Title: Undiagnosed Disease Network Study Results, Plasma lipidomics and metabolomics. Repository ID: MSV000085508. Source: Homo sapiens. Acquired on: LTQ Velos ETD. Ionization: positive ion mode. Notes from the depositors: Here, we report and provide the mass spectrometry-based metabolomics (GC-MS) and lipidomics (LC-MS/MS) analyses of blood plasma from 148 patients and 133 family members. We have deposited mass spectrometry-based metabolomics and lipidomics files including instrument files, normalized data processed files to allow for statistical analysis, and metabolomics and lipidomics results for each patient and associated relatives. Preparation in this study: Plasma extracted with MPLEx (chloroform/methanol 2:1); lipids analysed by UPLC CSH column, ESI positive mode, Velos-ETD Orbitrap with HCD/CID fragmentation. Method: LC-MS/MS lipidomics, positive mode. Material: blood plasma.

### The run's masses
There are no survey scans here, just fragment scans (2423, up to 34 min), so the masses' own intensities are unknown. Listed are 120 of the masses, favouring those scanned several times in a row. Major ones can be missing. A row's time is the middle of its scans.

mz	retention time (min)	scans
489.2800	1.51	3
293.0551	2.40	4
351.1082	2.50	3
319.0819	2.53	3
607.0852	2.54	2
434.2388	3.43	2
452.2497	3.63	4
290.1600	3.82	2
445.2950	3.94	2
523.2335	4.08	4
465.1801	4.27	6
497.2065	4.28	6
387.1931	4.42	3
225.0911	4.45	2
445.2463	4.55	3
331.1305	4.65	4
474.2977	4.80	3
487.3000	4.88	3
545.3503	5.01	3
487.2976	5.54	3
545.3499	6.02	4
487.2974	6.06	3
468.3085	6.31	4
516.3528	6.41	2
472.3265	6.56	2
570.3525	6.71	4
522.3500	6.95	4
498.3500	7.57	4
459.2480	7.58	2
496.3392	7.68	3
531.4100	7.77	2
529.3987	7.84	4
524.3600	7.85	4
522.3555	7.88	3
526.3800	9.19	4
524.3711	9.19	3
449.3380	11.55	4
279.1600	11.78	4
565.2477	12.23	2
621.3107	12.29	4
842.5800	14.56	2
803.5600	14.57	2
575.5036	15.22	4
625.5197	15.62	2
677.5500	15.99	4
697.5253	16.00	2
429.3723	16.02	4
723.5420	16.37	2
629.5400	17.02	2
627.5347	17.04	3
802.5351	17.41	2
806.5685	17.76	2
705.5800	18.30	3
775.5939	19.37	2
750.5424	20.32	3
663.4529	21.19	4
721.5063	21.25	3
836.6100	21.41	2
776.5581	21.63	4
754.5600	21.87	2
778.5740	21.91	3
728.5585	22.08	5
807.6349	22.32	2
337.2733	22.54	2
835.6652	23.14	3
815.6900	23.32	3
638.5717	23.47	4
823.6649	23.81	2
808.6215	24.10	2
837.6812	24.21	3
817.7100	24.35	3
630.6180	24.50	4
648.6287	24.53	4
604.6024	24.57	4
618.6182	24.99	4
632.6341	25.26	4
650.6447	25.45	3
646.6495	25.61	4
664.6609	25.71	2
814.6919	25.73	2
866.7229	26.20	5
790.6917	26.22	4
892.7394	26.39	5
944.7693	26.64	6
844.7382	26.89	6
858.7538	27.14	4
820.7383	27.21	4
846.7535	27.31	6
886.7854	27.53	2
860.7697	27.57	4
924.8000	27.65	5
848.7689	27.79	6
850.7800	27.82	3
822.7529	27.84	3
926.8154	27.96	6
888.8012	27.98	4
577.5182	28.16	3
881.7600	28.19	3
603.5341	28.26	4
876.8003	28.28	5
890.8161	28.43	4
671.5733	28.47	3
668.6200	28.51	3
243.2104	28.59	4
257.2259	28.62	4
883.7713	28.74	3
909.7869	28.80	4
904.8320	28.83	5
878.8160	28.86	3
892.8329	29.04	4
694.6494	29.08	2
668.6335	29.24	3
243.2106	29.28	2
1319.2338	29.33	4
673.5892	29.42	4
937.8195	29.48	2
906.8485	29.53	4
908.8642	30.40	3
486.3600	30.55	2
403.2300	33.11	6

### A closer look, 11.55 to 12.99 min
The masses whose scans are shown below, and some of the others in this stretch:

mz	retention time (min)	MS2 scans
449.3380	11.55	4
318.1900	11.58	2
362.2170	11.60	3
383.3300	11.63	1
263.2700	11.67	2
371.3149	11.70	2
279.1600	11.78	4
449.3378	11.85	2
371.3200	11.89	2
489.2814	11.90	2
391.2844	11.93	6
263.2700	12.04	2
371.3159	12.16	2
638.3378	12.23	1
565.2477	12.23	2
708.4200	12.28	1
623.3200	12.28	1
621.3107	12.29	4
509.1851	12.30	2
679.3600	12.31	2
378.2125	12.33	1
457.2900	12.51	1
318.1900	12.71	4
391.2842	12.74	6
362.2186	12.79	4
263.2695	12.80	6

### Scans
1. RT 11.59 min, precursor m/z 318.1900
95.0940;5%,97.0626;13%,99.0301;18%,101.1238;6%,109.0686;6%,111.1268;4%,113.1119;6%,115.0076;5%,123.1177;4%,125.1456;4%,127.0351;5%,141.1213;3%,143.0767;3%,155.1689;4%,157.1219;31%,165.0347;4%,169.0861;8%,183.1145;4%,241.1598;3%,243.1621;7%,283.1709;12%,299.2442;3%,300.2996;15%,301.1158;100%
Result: Composition C15H28NO6+; not identified further. A better scan would help confirm this. Some main peaks are unassigned, so the spectrum may be mixed.

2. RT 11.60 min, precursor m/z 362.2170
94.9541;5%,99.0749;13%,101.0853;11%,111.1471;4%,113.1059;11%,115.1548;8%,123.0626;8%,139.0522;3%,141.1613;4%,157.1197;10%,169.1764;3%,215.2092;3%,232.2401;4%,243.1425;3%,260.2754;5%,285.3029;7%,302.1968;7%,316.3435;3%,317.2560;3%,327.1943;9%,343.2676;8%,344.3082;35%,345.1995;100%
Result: Composition C17H32NO7+; not identified further. A better scan would help confirm this.

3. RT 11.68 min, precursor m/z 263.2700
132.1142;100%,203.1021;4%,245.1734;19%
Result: Tentative composition C14H35N2O2+. A better scan would help confirm this.

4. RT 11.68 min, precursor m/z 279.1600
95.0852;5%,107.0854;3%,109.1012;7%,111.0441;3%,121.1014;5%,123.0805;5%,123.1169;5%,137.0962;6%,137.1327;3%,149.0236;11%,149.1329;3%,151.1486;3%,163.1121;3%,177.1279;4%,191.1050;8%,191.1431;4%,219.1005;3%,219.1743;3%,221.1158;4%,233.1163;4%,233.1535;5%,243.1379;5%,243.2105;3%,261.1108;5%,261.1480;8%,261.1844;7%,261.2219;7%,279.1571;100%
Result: Tentative composition C16H23O4+.
Peak formulas, by exact mass:
- 95.0852 C7H11+ (loss of C9H12O4)
- 107.0854 C8H11+ (loss of C8H12O4)
- 109.1012 C8H13+ (loss of C8H10O4)
- 111.0441 C6H7O2+ (loss of C10H16O2)
- 121.1014 C9H13+ (loss of C7H10O4)
- 123.0805 C8H11O+ (loss of C8H12O3)
- 123.1169 C9H15+ (loss of C7H8O4)
- 137.0962 C9H13O+ (loss of C7H10O3)
- 137.1327 C10H17+ (loss of C6H6O4)
- 149.0236 C8H5O3+ (loss of C8H18O)
- 149.1329 C11H17+ (loss of C5H6O4)
- 151.1486 C11H19+ (loss of C5H4O4)
- 163.1121 C11H15O+ (loss of C5H8O3)
- 177.1279 C12H17O+ (loss of C4H6O3)
- 191.1431 C13H19O+ (loss of C3H4O3)
- 233.1535 C15H21O2+ (loss of CH2O2)
- 243.1379 C16H19O2+ (loss of 2 H2O)
- 261.1480 C16H21O3+ (loss of H2O)
- 279.1571 C16H23O4+ (precursor)

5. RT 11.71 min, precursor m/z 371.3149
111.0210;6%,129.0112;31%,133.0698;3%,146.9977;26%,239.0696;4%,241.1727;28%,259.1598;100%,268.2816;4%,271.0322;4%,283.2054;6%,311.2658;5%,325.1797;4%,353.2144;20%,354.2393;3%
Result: Composition C22H43O4+; not identified further. A better scan would help confirm this. Some main peaks are unassigned, so the spectrum may be mixed.

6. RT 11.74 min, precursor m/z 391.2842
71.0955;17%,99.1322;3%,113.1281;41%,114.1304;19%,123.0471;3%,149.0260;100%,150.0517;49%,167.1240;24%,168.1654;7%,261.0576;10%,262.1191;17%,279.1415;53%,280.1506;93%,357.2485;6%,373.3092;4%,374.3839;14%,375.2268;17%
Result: Tentative composition C24H39O4+. Some main peaks are unassigned, so the spectrum may be mixed.

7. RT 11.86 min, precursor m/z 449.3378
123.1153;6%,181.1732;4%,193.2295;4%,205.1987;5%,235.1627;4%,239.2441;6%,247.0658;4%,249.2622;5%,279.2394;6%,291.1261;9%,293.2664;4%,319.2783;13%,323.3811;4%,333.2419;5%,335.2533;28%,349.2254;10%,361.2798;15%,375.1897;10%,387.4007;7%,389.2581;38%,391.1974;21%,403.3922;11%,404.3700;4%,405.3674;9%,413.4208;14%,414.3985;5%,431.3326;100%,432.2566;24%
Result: Tentative composition C26H45N2O4+.

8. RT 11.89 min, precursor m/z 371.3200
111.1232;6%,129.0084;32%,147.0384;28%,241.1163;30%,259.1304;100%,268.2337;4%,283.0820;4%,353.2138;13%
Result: Reads as siloxane background ion. A better scan would help confirm this.

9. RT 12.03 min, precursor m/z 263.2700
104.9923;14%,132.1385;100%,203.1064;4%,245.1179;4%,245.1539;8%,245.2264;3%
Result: Tentative composition C14H35N2O2+.
Peak formulas, by exact mass:
- 132.1385 C7H18NO+ (loss of C7H17NO)

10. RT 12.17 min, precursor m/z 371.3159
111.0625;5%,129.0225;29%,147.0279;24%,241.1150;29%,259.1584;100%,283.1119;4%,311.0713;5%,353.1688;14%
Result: Composition C22H43O4+; not identified further. A better scan would help confirm this. Some main peaks are unassigned, so the spectrum may be mixed.

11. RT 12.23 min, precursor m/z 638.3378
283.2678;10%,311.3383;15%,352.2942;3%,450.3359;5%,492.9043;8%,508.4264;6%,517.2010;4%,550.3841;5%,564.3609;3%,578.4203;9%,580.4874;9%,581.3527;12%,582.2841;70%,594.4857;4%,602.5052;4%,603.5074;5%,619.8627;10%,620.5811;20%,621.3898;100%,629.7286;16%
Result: Tentative composition C33H54NO7P2+. This ion alone may not settle the call.

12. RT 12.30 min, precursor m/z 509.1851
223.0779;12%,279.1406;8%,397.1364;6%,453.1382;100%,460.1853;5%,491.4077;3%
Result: Tentative formulas, best first: C26H29N4O5S+, score 0.11.

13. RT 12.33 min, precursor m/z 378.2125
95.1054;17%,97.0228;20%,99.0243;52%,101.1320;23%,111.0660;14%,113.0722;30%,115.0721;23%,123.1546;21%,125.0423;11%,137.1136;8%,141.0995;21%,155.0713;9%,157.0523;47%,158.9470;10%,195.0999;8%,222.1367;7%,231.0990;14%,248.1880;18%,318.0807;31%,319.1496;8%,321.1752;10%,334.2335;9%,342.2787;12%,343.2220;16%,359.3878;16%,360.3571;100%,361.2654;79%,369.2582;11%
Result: By mass alone: 111.0660 C4H7N4+, 101.1320 C7H17+.

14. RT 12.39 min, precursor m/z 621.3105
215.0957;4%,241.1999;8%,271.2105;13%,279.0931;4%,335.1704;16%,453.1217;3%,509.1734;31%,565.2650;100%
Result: Composition C33H51O7P2+; not identified further. A better scan would help confirm this.

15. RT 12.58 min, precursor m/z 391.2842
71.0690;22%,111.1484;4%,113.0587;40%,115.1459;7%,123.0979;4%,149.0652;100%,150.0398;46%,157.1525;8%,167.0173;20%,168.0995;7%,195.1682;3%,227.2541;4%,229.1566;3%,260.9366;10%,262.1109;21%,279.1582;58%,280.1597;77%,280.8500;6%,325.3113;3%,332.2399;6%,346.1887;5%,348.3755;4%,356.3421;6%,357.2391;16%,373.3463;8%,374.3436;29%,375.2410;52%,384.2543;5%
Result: C24H39O4+; most likely C24H38O4 as [M+H]+. No structure assigned. Some main peaks are unassigned, so the spectrum may be mixed.

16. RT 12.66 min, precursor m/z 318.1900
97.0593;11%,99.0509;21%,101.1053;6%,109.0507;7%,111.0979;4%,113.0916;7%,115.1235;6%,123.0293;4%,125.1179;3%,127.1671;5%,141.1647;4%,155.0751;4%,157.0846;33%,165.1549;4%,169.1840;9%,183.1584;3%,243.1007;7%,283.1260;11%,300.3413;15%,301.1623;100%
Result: Composition C15H28NO6+; not identified further. A better scan would help confirm this.

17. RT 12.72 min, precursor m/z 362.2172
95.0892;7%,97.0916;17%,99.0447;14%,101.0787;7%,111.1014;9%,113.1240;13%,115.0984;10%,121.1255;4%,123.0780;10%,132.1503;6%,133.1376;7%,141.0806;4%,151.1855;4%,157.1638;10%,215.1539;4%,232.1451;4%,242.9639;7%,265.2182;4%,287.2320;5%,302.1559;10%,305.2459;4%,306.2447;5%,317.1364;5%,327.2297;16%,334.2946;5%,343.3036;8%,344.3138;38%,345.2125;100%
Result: Composition C17H32NO7+; not identified further. A better scan would help confirm this.

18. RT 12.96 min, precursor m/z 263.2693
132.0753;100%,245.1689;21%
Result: Tentative composition C14H35N2O2+. A better scan would help confirm this. Some main peaks are unassigned, so the spectrum may be mixed.

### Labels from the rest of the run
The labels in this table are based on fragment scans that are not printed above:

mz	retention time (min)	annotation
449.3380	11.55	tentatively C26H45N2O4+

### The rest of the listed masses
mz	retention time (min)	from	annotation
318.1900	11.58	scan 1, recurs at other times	probably C15H28NO6+ (the spectrum may be mixed) (perhaps background, or a peak's tail)
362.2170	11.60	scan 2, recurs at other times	probably C17H32NO7+ (perhaps background, or a peak's tail)
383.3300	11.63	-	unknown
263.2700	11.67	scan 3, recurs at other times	tentatively C14H35N2O2+ (perhaps background, or a peak's tail)
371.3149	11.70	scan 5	probably C22H43O4+ (the spectrum may be mixed)
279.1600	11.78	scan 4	tentatively C16H23O4+
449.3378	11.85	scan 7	tentatively C26H45N2O4+
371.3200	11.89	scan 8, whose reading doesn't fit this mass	unknown
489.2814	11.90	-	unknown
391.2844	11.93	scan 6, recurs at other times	tentatively C24H39O4+ (the spectrum may be mixed) (perhaps background, or a peak's tail)
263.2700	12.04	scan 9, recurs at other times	tentatively C14H35N2O2+ (perhaps background, or a peak's tail)
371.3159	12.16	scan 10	probably C22H43O4+ (the spectrum may be mixed)
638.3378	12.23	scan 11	tentatively C33H54NO7P2+
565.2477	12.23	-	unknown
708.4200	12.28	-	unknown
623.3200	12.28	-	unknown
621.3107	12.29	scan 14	probably C33H51O7P2+
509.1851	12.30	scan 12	unknown
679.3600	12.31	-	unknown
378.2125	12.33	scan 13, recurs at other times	unknown (perhaps background, or a peak's tail)
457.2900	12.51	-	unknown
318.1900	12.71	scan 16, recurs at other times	probably C15H28NO6+ (perhaps background, or a peak's tail)
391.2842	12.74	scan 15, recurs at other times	probably C24H38O4 [M+H]+ (the spectrum may be mixed) (perhaps background, or a peak's tail)
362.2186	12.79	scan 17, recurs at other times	probably C17H32NO7+ (perhaps background, or a peak's tail)
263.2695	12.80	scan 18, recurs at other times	tentatively C14H35N2O2+ (the spectrum may be mixed) (perhaps background, or a peak's tail)